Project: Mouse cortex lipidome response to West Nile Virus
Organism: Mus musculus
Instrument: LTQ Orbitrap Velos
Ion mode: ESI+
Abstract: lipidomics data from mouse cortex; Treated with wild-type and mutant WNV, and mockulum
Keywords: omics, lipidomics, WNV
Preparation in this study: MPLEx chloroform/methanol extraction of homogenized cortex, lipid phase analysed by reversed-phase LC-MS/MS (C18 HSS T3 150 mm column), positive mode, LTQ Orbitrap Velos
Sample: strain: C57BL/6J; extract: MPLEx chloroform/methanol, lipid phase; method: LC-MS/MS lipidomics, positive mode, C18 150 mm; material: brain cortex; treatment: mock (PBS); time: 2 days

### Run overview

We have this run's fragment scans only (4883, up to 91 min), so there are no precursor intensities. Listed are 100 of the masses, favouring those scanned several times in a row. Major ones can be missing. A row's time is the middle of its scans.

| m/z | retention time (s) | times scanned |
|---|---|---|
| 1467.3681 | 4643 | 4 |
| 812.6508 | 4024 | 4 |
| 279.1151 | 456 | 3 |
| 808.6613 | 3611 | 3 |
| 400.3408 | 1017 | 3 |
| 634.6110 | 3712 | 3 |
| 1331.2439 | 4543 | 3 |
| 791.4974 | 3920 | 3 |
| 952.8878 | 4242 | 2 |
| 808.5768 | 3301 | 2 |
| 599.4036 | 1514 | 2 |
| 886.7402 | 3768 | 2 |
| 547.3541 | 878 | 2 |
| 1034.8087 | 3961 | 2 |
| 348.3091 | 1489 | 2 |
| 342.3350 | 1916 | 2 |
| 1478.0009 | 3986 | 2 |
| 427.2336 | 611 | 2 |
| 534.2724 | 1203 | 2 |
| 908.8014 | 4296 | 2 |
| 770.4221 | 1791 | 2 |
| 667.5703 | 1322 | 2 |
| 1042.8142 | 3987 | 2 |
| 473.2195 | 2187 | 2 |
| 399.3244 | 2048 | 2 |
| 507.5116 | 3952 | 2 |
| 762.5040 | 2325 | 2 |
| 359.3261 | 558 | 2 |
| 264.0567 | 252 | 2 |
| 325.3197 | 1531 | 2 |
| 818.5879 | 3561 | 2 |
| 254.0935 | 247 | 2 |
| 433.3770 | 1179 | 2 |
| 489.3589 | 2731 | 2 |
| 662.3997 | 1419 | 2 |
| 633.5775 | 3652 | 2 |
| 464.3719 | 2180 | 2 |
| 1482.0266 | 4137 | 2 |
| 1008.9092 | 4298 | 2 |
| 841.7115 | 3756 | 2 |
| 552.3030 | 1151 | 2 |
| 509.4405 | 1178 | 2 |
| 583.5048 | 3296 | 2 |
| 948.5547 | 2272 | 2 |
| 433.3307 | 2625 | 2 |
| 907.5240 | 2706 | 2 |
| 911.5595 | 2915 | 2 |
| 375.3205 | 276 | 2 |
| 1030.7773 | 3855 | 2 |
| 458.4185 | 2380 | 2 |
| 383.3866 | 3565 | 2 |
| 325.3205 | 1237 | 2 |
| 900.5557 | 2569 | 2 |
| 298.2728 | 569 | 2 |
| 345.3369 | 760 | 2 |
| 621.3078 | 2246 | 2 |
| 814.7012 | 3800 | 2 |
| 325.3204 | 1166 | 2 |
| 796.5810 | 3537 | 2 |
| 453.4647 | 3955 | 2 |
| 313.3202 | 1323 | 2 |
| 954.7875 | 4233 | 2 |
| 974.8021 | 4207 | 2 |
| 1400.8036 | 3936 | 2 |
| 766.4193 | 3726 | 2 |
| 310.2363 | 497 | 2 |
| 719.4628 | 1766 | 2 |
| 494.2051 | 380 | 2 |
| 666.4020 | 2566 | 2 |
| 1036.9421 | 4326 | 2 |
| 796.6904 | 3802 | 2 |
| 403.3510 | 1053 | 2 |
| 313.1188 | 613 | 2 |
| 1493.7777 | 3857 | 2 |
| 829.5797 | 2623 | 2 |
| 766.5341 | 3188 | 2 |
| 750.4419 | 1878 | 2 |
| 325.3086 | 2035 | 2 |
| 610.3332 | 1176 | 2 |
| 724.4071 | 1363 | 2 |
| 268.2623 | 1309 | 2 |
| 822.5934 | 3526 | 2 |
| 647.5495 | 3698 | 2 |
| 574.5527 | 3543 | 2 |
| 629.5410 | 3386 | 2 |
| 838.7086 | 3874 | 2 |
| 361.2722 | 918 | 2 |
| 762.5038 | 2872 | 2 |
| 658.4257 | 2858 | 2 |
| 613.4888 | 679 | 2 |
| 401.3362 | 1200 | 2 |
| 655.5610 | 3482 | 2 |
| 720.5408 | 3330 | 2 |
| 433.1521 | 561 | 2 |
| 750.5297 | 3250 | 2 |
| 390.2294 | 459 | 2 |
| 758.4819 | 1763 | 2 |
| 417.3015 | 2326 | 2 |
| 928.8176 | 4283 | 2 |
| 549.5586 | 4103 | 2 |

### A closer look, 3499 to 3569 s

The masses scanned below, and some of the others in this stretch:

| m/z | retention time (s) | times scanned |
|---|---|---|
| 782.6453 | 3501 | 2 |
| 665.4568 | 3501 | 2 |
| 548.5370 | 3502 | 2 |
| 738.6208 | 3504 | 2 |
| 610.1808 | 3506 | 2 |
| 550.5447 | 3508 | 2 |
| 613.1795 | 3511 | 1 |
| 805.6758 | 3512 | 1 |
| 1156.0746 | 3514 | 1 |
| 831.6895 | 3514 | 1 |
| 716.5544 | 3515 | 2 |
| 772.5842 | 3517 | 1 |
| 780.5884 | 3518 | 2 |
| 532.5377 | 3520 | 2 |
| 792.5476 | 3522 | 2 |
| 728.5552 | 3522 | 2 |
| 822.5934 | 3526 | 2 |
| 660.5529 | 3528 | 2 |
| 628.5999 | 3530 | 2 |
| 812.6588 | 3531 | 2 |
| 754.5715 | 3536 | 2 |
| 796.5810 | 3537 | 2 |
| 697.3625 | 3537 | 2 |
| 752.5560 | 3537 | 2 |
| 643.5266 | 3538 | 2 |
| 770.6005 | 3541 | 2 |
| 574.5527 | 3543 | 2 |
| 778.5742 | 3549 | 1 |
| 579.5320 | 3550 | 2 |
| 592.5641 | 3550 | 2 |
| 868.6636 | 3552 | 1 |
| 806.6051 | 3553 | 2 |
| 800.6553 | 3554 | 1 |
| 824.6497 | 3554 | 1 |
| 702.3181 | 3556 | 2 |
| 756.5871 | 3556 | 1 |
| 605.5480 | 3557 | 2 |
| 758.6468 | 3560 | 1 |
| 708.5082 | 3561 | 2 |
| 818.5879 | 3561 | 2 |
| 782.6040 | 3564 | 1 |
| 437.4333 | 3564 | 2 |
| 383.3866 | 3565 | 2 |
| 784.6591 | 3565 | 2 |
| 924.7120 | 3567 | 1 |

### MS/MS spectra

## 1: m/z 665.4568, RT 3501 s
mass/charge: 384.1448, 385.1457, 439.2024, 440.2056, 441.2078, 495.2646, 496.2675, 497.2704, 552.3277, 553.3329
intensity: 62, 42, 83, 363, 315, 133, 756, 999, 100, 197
Tentative composition C42H64O4P+. What was isolated is the M+2 isotope of that ion.

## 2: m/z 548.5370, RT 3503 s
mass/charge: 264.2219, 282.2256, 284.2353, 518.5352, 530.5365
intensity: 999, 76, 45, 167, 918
The ion is C36H70NO2+. This scan alone may not settle the call. Some main peaks are unassigned, so the spectrum may be mixed.

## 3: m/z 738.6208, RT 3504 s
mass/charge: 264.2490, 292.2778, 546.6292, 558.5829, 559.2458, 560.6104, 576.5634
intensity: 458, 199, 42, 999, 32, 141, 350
The ion is C44H84NO7+. This scan alone may not settle the call.

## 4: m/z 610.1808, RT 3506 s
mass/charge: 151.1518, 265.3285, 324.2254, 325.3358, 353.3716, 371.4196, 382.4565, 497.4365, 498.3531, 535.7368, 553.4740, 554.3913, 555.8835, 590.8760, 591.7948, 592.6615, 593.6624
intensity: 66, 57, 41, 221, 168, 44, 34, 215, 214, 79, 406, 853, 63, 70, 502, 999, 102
Reads as siloxane background ion. This scan alone may not settle the call. Estimated probability 0.93.

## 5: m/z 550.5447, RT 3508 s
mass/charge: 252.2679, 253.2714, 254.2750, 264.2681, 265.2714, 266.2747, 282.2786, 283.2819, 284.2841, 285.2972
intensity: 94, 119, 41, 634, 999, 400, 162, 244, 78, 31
The ion is C36H70NO2+. What was isolated is the M+2 isotope of that ion.

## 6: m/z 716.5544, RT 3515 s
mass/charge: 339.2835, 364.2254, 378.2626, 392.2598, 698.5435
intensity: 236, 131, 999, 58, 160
Tentative composition C40H79NO7P+. Estimated probability 0.72.
Assigned peaks:
  378.2626 C22H36NO4+
  698.5435 C40H77NO6P+ (loss of H2O)

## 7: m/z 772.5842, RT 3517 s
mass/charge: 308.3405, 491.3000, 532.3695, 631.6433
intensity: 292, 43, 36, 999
Tentative composition C43H83NO8P+. This scan alone may not settle the call. Some main peaks are unassigned, so the spectrum may be mixed.

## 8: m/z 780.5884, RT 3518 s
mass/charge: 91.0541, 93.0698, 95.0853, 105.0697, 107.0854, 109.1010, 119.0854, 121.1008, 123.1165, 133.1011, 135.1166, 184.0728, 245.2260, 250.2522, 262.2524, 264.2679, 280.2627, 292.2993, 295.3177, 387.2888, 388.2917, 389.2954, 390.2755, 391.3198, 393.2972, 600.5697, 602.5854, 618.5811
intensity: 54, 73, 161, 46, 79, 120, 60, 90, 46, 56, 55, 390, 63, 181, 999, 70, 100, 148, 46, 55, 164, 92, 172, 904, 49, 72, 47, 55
Tentative composition C45H83NO7P+. Estimated probability 0.85. Likely class: Glycerophospholipids. This scan alone may not settle the call.
Assigned peaks:
  91.0541 C7H7+
  93.0698 C7H9+
  95.0853 C7H11+
  105.0697 C8H9+
  107.0854 C8H11+
  109.1010 C8H13+
  119.0854 C9H11+
  121.1008 C9H13+
  123.1165 C9H15+
  133.1011 C10H13+
  135.1166 C10H15+
  184.0728 C5H15NO4P+
  245.2260 C18H29+
  250.2522 C17H32N+
  262.2524 C18H32N+
  264.2679 C18H34N+
  280.2627 C18H34NO+
  292.2993 C20H38N+
  387.2888 C25H39O3+
  390.2755 C20H41NO4P+
  391.3198 C25H43O3+
  393.2972 C24H41O4+
  600.5697 C40H74NO2+
  602.5854 C40H76NO2+
  618.5811 C40H76NO3+

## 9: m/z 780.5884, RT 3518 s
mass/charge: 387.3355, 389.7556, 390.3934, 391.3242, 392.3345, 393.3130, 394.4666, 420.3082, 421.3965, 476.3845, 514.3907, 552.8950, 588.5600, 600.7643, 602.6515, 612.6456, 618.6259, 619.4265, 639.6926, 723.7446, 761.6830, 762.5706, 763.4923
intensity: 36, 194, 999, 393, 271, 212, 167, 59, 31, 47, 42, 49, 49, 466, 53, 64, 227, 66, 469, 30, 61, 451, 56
Tentative composition C45H83NO7P+. Some main peaks are unassigned, so the spectrum may be mixed.

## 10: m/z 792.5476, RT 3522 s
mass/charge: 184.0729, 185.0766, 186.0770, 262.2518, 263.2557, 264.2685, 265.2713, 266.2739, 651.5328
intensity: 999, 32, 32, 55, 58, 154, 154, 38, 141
Tentative composition C45H79NO8P+. Estimated probability 0.52.
Assigned peaks:
  184.0729 C5H15NO4P+
  262.2518 C18H32N+
  264.2685 C18H34N+
  651.5328 C43H71O4+

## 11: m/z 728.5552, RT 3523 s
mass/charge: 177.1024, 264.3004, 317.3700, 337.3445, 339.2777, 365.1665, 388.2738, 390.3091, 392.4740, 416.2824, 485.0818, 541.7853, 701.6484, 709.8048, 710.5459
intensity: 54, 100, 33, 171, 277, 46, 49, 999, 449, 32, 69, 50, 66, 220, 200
Tentative composition C41H79NO7P+. This scan alone may not settle the call.

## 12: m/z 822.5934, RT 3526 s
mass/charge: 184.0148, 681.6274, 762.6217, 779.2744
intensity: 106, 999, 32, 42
Tentative composition C47H85NO8P+. This scan alone may not settle the call.

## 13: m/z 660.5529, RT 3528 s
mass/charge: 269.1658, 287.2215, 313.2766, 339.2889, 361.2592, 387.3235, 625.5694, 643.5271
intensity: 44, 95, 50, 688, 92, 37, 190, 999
Ion C41H74NO5+, likely [M+NH4]+ of C41H70O5; structure open. Estimated probability 0.98.
Assigned peaks:
  287.2215 C16H31O4+
  339.2889 C21H39O3+
  643.5271 C41H71O5+ (loss of NH3)

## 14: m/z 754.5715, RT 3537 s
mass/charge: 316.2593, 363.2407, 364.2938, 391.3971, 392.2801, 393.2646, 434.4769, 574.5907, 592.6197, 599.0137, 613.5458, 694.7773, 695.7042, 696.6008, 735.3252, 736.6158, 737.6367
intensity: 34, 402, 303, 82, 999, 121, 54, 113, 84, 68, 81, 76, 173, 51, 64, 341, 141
Probably PE O-38:4, C43H80NO7P, as [M+H]+. Estimated probability 0.74.
Assigned peaks:
  363.2407 C21H33NO4+•
  392.2801 C23H38NO4+
  574.5907 C39H76NO+

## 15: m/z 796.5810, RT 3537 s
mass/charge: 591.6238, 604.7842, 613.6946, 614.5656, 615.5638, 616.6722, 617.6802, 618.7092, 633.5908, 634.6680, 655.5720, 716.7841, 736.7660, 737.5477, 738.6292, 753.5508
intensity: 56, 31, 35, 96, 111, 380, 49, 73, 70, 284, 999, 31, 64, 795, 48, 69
Tentative composition C45H83NO8P+.

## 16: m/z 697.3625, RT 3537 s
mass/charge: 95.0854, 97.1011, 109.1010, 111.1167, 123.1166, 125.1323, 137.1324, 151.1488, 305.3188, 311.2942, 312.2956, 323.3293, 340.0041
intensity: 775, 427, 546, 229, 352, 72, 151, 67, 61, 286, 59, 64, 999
Fragments with one fitting formula: 137.1324 C10H17+, 125.1323 C9H17+, 123.1166 C9H15+, 111.1167 C8H15+, 109.1010 C8H13+, 97.1011 C7H13+, 95.0854 C7H11+.

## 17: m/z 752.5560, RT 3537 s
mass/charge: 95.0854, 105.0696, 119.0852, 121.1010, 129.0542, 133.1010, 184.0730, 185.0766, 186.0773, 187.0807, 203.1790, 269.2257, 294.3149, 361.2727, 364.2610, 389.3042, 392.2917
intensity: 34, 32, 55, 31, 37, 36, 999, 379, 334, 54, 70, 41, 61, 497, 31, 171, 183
The ion is C43H79NO7P+. Estimated probability 0.99.
Assigned peaks:
  119.0852 C9H11+
  184.0730 C5H15NO4P+
  203.1790 C15H23+
  269.2257 C20H29+
  294.3149 C20H40N+
  361.2727 C23H37O3+
  389.3042 C25H41O3+
  392.2917 C20H43NO4P+

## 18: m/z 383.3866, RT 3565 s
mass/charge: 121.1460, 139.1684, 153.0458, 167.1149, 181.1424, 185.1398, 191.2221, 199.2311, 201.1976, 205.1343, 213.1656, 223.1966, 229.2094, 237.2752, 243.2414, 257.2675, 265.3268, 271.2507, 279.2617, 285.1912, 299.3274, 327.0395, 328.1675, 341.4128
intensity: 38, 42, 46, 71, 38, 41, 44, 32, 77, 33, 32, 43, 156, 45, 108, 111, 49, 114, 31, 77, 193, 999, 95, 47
Tentative composition C25H51O2+. Some main peaks are unassigned, so the spectrum may be mixed.

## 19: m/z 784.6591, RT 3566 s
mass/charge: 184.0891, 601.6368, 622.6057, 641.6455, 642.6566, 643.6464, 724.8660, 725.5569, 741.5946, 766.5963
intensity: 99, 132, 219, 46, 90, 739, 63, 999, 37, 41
The ion is C46H90NO8+. This scan alone may not settle the call.

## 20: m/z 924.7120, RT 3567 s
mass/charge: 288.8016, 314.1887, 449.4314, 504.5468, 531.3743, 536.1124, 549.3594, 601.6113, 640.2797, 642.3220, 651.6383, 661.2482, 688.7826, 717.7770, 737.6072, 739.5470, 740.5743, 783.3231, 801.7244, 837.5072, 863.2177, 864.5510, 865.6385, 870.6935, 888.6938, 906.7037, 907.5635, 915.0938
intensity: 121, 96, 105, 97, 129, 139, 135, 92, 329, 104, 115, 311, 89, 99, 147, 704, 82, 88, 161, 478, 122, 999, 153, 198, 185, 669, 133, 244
Losses from the precursor: H2O to 906.7037, 2 H2O to 888.6938, C3H9N to 865.6385.

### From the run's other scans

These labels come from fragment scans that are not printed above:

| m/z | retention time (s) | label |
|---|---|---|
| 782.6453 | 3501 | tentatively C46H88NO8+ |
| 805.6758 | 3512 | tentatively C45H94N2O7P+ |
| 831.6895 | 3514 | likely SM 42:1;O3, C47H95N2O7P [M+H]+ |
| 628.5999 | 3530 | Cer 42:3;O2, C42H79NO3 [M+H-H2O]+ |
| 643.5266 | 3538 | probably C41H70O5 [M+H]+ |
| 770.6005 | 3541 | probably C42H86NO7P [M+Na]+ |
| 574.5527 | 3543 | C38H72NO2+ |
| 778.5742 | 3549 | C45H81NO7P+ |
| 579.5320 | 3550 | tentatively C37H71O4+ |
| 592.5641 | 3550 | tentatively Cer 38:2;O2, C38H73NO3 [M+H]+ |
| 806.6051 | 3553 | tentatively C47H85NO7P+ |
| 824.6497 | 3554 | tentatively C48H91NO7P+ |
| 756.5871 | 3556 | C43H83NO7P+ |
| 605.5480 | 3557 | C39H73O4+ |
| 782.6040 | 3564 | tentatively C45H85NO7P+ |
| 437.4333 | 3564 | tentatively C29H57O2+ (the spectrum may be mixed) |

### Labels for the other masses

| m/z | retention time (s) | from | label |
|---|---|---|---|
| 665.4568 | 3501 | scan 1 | perhaps an isotope peak of C42H64O4P+ |
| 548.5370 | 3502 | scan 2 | probably C36H70NO2+ (the spectrum may be mixed) |
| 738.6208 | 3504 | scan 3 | probably C44H84NO7+ |
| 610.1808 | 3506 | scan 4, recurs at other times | probably a siloxane background ion (perhaps background, or a peak's tail) |
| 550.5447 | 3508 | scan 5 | perhaps an isotope peak of C36H70NO2+ |
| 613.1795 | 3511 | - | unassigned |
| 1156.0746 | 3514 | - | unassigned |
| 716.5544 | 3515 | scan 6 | tentatively C40H79NO7P+ |
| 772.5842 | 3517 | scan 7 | tentatively C43H83NO8P+ (the spectrum may be mixed) |
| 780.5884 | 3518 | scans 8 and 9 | tentatively C45H83NO7P+ |
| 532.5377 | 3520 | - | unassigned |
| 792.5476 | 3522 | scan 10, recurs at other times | tentatively C45H79NO8P+ (perhaps background, or a peak's tail) |
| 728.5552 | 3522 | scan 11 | tentatively C41H79NO7P+ |
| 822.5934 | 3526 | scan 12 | tentatively C47H85NO8P+ |
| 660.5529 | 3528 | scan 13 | probably C41H70O5 [M+NH4]+ |
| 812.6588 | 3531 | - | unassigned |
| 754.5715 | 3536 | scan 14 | likely PE O-38:4, C43H80NO7P [M+H]+ |
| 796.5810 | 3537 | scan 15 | tentatively C45H83NO8P+ |
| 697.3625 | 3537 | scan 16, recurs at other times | unassigned (perhaps background, or a peak's tail) |
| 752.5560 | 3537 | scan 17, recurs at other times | C43H79NO7P+ (perhaps background, or a peak's tail) |
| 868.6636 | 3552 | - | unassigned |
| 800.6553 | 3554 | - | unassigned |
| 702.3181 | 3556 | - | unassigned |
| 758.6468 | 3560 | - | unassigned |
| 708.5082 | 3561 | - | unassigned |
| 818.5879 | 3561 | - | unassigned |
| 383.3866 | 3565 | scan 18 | tentatively C25H51O2+ (the spectrum may be mixed) |
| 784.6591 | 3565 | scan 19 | probably C46H90NO8+ |
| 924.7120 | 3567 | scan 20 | unassigned |